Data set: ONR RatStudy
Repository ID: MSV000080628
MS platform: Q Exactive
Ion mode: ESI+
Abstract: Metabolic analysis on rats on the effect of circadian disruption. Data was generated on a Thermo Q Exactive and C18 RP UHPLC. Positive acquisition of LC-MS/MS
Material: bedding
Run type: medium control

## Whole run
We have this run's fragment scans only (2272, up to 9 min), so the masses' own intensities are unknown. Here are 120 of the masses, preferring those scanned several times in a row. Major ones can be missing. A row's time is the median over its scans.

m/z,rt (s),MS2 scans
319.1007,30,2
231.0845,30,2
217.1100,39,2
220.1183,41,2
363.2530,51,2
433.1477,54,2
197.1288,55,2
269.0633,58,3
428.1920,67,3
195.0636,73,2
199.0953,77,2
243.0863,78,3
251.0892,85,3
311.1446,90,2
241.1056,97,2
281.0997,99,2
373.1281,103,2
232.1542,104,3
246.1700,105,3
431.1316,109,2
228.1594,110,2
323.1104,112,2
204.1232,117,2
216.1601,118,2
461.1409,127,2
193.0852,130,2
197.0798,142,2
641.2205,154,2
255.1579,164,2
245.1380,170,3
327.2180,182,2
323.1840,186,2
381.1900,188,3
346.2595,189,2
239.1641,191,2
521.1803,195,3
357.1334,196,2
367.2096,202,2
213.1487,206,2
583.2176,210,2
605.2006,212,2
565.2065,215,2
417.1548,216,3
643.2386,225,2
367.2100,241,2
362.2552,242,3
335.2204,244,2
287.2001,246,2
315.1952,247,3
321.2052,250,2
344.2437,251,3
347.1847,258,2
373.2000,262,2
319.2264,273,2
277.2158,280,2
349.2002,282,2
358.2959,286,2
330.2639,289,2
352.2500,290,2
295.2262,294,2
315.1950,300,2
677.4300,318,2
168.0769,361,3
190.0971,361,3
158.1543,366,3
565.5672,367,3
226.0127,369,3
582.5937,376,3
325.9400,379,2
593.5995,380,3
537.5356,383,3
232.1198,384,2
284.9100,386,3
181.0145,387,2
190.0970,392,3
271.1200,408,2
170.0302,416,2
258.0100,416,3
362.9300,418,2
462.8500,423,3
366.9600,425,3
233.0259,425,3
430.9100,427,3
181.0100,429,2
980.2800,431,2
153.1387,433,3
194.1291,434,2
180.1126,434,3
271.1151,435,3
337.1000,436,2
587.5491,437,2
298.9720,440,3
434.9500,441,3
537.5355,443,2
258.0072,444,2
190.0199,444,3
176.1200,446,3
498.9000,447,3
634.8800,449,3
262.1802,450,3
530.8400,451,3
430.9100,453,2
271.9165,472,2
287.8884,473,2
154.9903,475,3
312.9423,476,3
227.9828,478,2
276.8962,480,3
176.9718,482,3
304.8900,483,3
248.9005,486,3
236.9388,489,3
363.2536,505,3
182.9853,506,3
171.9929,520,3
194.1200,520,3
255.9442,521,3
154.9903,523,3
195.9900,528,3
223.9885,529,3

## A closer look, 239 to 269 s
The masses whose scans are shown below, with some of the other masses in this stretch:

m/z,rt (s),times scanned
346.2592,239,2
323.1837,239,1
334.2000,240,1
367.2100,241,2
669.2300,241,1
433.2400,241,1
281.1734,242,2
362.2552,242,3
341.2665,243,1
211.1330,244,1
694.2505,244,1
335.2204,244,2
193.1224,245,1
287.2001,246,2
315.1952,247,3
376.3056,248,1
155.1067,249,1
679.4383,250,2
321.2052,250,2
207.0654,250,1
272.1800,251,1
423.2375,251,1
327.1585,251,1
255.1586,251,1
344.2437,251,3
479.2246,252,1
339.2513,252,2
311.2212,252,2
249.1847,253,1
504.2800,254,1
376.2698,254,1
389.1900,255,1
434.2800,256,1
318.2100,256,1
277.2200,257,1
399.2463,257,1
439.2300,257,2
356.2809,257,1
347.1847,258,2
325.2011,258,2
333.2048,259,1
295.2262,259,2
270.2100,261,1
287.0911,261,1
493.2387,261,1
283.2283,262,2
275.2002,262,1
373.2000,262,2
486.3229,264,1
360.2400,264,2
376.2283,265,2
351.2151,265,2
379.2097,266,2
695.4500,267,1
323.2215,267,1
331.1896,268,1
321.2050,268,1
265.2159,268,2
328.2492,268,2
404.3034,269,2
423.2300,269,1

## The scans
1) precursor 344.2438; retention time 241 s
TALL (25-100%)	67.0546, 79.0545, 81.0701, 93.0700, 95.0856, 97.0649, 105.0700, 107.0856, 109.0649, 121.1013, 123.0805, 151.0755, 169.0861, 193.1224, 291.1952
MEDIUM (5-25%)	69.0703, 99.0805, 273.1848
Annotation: C18H34NO5+; most likely C18H30O5 as [M+NH4]+. No structure assigned. This scan alone may not settle the call.
Peaks: 67.0546: C5H7+; 69.0703: C5H9+; 79.0545: C6H7+; 81.0701: C6H9+; 93.0700: C7H9+; 95.0856: C7H11+; 97.0649: C6H9O+; 99.0805: C6H11O+; 105.0700: C8H9+; 107.0856: C8H11+; 109.0649: C7H9O+; 121.1013: C9H13+; 123.0805: C8H11O+; 151.0755: C9H11O2+; 169.0861: C9H13O3+; 273.1848: C18H25O2+; 291.1952: C18H27O3+

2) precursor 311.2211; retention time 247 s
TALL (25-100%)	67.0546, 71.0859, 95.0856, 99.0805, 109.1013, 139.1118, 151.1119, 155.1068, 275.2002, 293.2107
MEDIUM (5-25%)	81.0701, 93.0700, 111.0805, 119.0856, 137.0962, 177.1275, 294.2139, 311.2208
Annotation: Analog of FA 18:2;O; mass difference +13.9793, +O -H2. Ion C18H31O4+, neutral C18H30O4. The scaffold is a hypothesis.
Peaks: 67.0546: C5H7+; 71.0859: C5H11+; 81.0701: C6H9+; 93.0700: C7H9+; 95.0856: C7H11+; 99.0805: C6H11O+; 109.1013: C8H13+; 111.0805: C7H11O+; 119.0856: C9H11+; 137.0962: C9H13O+; 151.1119: C10H15O+; 177.1275: C12H17O+; 275.2002: C18H27O2+; 293.2107: C18H29O3+; 311.2208: precursor

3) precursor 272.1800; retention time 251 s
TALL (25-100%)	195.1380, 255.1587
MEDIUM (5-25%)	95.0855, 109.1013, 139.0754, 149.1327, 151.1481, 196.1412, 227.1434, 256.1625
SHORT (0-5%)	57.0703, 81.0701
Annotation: By mass alone: 151.1481 C11H19+, 149.1327 C11H17+, 109.1013 C8H13+, 95.0855 C7H11+.

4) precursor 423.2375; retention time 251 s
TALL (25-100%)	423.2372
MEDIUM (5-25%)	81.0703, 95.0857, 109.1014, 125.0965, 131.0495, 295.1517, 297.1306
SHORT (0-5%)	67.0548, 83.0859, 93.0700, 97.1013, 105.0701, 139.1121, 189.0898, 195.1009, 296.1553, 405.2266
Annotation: Tentative composition C23H35O7+.
Peaks: 67.0548: C5H7+; 81.0703: C6H9+; 83.0859: C6H11+; 93.0700: C7H9+; 95.0857: C7H11+; 97.1013: C7H13+; 105.0701: C8H9+; 109.1014: C8H13+; 125.0965: C8H13O+; 131.0495: C9H7O+; 139.1121: C9H15O+; 195.1009: C11H15O3+; 405.2266: C23H33O6+; 423.2372: precursor

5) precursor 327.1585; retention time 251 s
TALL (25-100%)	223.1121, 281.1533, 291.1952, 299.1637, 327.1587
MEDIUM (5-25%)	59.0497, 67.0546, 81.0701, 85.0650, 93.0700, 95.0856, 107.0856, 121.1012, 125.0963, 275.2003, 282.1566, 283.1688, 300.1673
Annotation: Precursor loses CO to 299.1637, CO2 to 283.1688, CH2O2 to 281.1533. Formula candidates: C20H23O4+ 0.86. If C20H23O4+: assigned product ions: 299.1637 C19H23O3+, 283.1688 C19H23O2+, 281.1533 C19H21O2+, 223.1121 C16H15O+, 125.0963 C8H13O+, 121.1012 C9H13+, 107.0856 C8H11+, 95.0856 C7H11+, 93.0700 C7H9+, 85.0650 C5H9O+, 81.0701 C6H9+, 67.0546 C5H7+, 59.0497 C3H7O+.

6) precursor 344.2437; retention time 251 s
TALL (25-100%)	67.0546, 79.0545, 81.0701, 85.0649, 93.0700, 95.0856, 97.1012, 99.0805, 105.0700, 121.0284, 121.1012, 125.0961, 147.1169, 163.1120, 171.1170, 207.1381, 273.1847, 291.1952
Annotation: C18H34NO5+; most likely C18H30O5 as [M+NH4]+. No structure assigned. This scan alone may not settle the call.
Peaks: 67.0546: C5H7+; 79.0545: C6H7+; 81.0701: C6H9+; 85.0649: C5H9O+; 93.0700: C7H9+; 95.0856: C7H11+; 97.1012: C7H13+; 99.0805: C6H11O+; 105.0700: C8H9+; 121.0284: C7H5O2+; 121.1012: C9H13+; 125.0961: C8H13O+; 147.1169: C11H15+; 163.1120: C11H15O+; 171.1170: C13H15+; 273.1847: C18H25O2+; 291.1952: C18H27O3+

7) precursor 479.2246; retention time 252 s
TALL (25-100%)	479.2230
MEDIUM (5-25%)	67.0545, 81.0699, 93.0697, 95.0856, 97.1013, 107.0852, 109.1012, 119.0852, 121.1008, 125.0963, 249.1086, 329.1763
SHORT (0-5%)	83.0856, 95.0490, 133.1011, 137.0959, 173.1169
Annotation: By mass alone: 133.1011 C10H13+, 121.1008 C9H13+, 119.0852 C9H11+, 109.1012 C8H13+, 107.0852 C8H11+, 97.1013 C7H13+, 95.0856 C7H11+, 93.0697 C7H9+, 83.0856 C6H11+, 81.0699 C6H9+, 67.0545 C5H7+. Formula candidates: C23H36NaO9+ 0.15; C25H35O9+ 0.09. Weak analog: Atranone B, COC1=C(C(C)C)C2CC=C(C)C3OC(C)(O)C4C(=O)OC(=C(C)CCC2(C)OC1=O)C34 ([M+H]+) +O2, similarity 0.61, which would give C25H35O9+.

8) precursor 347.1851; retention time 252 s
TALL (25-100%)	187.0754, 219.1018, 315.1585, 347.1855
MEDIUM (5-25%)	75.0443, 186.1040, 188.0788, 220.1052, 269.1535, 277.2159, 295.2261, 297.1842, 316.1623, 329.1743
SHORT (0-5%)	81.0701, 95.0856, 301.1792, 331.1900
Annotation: Composition C20H27O5+; not identified further.
Peaks: 75.0443: C3H7O2+; 81.0701: C6H9+; 95.0856: C7H11+; 186.1040: C13H14O+•; 187.0754: C12H11O2+; 219.1018: C13H15O3+; 269.1535: C18H21O2+; 301.1792: C19H25O3+; 315.1585: C19H23O4+; 329.1743: C20H25O4+; 347.1855: precursor

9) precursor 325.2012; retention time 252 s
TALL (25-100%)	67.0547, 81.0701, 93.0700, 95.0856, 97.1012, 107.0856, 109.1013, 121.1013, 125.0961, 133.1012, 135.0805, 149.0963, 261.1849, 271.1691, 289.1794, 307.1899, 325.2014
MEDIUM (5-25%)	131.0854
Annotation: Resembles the [M+H-2H2O]+ spectrum of FA 18:2;O3 (m/z 293.2111); the precursor differs by +O2. Ion formula C18H29O5+. Reads as two more oxygens. The scaffold is a hypothesis.
Peaks: 67.0547: C5H7+; 81.0701: C6H9+; 93.0700: C7H9+; 95.0856: C7H11+; 97.1012: C7H13+; 107.0856: C8H11+; 109.1013: C8H13+; 121.1013: C9H13+; 125.0961: C8H13O+; 131.0854: C10H11+; 133.1012: C10H13+; 135.0805: C9H11O+; 149.0963: C10H13O+; 261.1849: C17H25O2+; 271.1691: C18H23O2+; 289.1794: C18H25O3+; 307.1899: C18H27O4+; 325.2014: precursor

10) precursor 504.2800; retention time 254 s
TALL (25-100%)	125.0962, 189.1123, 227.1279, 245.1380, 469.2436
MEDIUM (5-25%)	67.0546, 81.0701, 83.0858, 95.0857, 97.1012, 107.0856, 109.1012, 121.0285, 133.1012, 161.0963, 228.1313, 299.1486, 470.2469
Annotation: Precursor loses H2O + NH3 to 469.2436. By mass alone: 133.1012 C10H13+, 109.1012 C8H13+, 107.0856 C8H11+, 97.1012 C7H13+, 95.0857 C7H11+, 83.0858 C6H11+, 81.0701 C6H9+, 67.0546 C5H7+. Formula candidates: C24H42NO10+ 0.48.

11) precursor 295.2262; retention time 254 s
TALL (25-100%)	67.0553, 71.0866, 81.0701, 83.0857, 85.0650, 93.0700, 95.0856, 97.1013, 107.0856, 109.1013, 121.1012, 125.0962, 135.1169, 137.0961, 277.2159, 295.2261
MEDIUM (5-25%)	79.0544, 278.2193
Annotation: Composition C18H31O3+; not identified further.
Peaks: 67.0553: C5H7+; 71.0866: C5H11+; 79.0544: C6H7+; 81.0701: C6H9+; 83.0857: C6H11+; 85.0650: C5H9O+; 93.0700: C7H9+; 95.0856: C7H11+; 97.1013: C7H13+; 107.0856: C8H11+; 109.1013: C8H13+; 121.1012: C9H13+; 125.0962: C8H13O+; 135.1169: C10H15+; 137.0961: C9H13O+; 277.2159: C18H29O2+; 295.2261: precursor

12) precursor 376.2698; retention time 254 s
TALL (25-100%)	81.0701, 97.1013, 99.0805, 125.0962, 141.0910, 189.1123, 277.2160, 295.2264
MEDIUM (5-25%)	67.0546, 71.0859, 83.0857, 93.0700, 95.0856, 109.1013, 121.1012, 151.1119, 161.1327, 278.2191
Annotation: C19H38NO6+; most likely C19H34O6 as [M+NH4]+. No structure assigned.
Peaks: 67.0546: C5H7+; 71.0859: C5H11+; 81.0701: C6H9+; 83.0857: C6H11+; 93.0700: C7H9+; 95.0856: C7H11+; 97.1013: C7H13+; 99.0805: C6H11O+; 109.1013: C8H13+; 121.1012: C9H13+; 125.0962: C8H13O+; 141.0910: C8H13O2+; 151.1119: C10H15O+; 161.1327: C12H17+; 189.1123: C9H17O4+; 277.2160: C18H29O2+; 295.2264: C18H31O3+

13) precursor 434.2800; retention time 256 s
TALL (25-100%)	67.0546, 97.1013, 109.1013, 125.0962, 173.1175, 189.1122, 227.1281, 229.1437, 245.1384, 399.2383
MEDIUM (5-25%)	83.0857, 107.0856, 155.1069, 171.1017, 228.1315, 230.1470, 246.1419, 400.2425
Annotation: By mass alone: 109.1013 C8H13+, 107.0856 C8H11+, 97.1013 C7H13+, 83.0857 C6H11+, 67.0546 C5H7+.

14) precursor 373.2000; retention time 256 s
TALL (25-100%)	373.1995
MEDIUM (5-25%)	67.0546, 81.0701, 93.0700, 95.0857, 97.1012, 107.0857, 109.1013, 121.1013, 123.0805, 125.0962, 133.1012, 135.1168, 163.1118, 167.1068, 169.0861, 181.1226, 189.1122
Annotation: Tentative composition C22H29O5+.
Peaks: 67.0546: C5H7+; 81.0701: C6H9+; 93.0700: C7H9+; 95.0857: C7H11+; 97.1012: C7H13+; 107.0857: C8H11+; 109.1013: C8H13+; 121.1013: C9H13+; 123.0805: C8H11O+; 125.0962: C8H13O+; 133.1012: C10H13+; 135.1168: C10H15+; 163.1118: C11H15O+; 167.1068: C10H15O2+; 169.0861: C9H13O3+; 181.1226: C11H17O2+; 189.1122: C9H17O4+; 373.1995: precursor

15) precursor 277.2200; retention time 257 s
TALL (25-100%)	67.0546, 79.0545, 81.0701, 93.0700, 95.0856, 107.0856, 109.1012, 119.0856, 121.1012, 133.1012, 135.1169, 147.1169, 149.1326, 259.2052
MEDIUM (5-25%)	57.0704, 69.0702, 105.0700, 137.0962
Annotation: By mass alone: 69.0702 C5H9+, 67.0546 C5H7+, 57.0704 C4H9+. Formula candidates: C15H33O2S+ 0.09.

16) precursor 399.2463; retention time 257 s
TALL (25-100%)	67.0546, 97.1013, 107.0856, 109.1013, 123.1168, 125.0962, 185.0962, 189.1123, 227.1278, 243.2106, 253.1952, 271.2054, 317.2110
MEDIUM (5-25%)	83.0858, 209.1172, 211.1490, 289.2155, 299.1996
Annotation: By mass alone: 123.1168 C9H15+, 109.1013 C8H13+, 107.0856 C8H11+, 97.1013 C7H13+, 83.0858 C6H11+, 67.0546 C5H7+.

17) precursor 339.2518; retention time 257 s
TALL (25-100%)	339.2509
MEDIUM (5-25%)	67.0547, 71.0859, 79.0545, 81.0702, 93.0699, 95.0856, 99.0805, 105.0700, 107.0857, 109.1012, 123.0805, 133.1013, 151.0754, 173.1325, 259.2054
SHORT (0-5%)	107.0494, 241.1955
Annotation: Composition C20H35O4+; not identified further.
Peaks: 67.0547: C5H7+; 71.0859: C5H11+; 79.0545: C6H7+; 81.0702: C6H9+; 93.0699: C7H9+; 95.0856: C7H11+; 99.0805: C6H11O+; 105.0700: C8H9+; 107.0494: C7H7O+; 107.0857: C8H11+; 109.1012: C8H13+; 123.0805: C8H11O+; 133.1013: C10H13+; 151.0754: C9H11O2+; 173.1325: C13H17+; 241.1955: C18H25+; 259.2054: C18H27O+; 339.2509: precursor

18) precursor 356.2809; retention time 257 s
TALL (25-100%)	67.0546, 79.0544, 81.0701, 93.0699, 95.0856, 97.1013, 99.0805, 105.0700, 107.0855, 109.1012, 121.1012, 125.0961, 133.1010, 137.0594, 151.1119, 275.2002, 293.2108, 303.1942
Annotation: Tentative composition C20H38NO4+. This scan alone may not settle the call.
Peaks: 67.0546: C5H7+; 79.0544: C6H7+; 81.0701: C6H9+; 93.0699: C7H9+; 95.0856: C7H11+; 97.1013: C7H13+; 99.0805: C6H11O+; 105.0700: C8H9+; 107.0855: C8H11+; 109.1012: C8H13+; 121.1012: C9H13+; 125.0961: C8H13O+; 133.1010: C10H13+; 137.0594: C8H9O2+; 151.1119: C10H15O+; 275.2002: C18H27O2+; 293.2108: C18H29O3+

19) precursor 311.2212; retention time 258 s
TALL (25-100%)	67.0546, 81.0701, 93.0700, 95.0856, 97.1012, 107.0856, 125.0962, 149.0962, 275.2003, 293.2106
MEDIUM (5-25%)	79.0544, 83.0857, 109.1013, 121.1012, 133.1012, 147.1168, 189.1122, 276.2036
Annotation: Composition C18H31O4+; not identified further. Class: Fatty Acyls.
Peaks: 67.0546: C5H7+; 79.0544: C6H7+; 81.0701: C6H9+; 83.0857: C6H11+; 93.0700: C7H9+; 95.0856: C7H11+; 97.1012: C7H13+; 107.0856: C8H11+; 109.1013: C8H13+; 121.1012: C9H13+; 125.0962: C8H13O+; 133.1012: C10H13+; 147.1168: C11H15+; 149.0962: C10H13O+; 189.1122: C9H17O4+; 275.2003: C18H27O2+; 293.2106: C18H29O3+

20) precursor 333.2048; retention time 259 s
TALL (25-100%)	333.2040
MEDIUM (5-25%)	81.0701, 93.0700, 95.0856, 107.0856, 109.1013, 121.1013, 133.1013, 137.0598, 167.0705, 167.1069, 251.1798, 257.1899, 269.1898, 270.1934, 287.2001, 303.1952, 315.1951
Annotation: Composition C20H29O4+; not identified further.
Peaks: 81.0701: C6H9+; 93.0700: C7H9+; 95.0856: C7H11+; 107.0856: C8H11+; 109.1013: C8H13+; 121.1013: C9H13+; 133.1013: C10H13+; 137.0598: C8H9O2+; 167.0705: C9H11O3+; 167.1069: C10H15O2+; 251.1798: C19H23+; 257.1899: C18H25O+; 269.1898: C19H25O+; 287.2001: C19H27O2+; 303.1952: C19H27O3+; 315.1951: C20H27O3+; 333.2040: precursor

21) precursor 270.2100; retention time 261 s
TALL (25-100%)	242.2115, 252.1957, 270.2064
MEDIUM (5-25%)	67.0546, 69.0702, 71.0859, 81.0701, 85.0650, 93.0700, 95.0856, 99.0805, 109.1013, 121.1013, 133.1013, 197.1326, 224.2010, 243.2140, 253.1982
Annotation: By mass alone: 69.0702 C5H9+, 67.0546 C5H7+.

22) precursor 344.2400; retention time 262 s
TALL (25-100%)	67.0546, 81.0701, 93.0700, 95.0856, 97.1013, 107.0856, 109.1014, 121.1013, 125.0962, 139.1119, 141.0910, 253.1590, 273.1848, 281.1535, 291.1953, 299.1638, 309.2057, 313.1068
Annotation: By mass alone: 121.1013 C9H13+, 109.1014 C8H13+, 107.0856 C8H11+, 97.1013 C7H13+, 95.0856 C7H11+, 93.0700 C7H9+, 81.0701 C6H9+, 67.0546 C5H7+.

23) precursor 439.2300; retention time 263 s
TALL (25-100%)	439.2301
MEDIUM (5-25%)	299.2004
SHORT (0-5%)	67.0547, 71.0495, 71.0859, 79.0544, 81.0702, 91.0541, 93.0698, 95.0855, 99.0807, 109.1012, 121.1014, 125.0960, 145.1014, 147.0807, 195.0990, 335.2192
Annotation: C21H36NaO8+; most likely C21H36O8 as [M+Na]+. No structure assigned. This scan alone may not settle the call.
Peaks: 67.0547: C5H7+; 71.0495: C4H7O+; 71.0859: C5H11+; 79.0544: C6H7+; 81.0702: C6H9+; 91.0541: C7H7+; 93.0698: C7H9+; 95.0855: C7H11+; 99.0807: C6H11O+; 109.1012: C8H13+; 121.1014: C9H13+; 125.0960: C8H13O+; 145.1014: C11H13+; 147.0807: C10H11O+; 195.0990: C9H16NaO3+; 335.2192: C18H32NaO4+; 439.2301: precursor

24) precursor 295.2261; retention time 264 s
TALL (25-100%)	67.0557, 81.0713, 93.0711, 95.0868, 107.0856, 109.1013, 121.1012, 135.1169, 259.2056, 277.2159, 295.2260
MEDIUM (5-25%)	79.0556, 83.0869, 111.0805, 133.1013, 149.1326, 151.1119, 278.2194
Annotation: Composition C18H31O3+; not identified further.
Peaks: 107.0856: C8H11+; 109.1013: C8H13+; 111.0805: C7H11O+; 121.1012: C9H13+; 133.1013: C10H13+; 135.1169: C10H15+; 149.1326: C11H17+; 151.1119: C10H15O+; 259.2056: C18H27O+; 277.2159: C18H29O2+; 295.2260: precursor

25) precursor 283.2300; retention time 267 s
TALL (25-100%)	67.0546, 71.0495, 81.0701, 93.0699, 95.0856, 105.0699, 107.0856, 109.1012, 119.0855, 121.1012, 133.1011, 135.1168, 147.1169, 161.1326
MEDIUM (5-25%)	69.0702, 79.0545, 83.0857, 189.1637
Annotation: By mass alone: 83.0857 C6H11+, 81.0701 C6H9+, 79.0545 C6H7+, 71.0495 C4H7O+, 69.0702 C5H9+, 67.0546 C5H7+. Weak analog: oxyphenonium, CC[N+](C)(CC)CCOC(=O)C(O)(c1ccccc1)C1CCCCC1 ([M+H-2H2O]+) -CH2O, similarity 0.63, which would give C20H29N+.

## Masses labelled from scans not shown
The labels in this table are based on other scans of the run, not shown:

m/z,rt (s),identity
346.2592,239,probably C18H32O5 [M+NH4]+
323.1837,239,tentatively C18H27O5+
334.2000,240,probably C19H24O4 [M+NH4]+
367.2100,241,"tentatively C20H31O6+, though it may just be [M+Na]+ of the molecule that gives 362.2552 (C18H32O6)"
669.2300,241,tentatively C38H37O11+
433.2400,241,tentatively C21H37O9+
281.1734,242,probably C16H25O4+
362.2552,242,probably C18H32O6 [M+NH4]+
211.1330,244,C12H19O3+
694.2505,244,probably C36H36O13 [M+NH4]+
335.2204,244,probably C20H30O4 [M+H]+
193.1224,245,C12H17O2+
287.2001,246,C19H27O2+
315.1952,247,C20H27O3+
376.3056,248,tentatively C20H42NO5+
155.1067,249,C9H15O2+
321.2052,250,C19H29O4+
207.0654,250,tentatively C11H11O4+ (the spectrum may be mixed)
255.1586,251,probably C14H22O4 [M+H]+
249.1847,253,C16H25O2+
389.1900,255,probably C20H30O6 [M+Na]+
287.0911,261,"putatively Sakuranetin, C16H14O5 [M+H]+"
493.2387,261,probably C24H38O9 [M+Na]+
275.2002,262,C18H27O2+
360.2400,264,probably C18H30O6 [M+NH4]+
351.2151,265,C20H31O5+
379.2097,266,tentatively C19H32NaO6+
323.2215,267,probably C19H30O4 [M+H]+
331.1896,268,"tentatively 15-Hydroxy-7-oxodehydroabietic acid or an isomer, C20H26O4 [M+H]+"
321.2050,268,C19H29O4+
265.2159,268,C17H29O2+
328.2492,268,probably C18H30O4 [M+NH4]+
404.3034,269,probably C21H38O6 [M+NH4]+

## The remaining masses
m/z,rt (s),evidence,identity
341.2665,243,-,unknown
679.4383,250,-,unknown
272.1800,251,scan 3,unknown
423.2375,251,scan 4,tentatively C23H35O7+
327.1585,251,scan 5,unknown
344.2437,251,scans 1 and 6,probably C18H30O5 [M+NH4]+
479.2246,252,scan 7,unknown
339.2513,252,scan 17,C20H35O4+
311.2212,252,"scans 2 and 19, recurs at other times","C18H31O4+ (perhaps background, or a peak's tail)"
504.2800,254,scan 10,unknown
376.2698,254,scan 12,probably C19H34O6 [M+NH4]+
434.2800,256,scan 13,unknown
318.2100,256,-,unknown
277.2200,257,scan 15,unknown
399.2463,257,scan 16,unknown
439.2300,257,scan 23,probably C21H36O8 [M+Na]+
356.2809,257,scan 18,tentatively C20H38NO4+
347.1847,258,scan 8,C20H27O5+
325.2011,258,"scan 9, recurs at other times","C18H29O5+ (perhaps background, or a peak's tail)"
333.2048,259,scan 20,C20H29O4+
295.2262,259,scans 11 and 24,C18H31O3+
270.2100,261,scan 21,unknown
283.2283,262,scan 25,unknown
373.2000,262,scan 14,tentatively C22H29O5+
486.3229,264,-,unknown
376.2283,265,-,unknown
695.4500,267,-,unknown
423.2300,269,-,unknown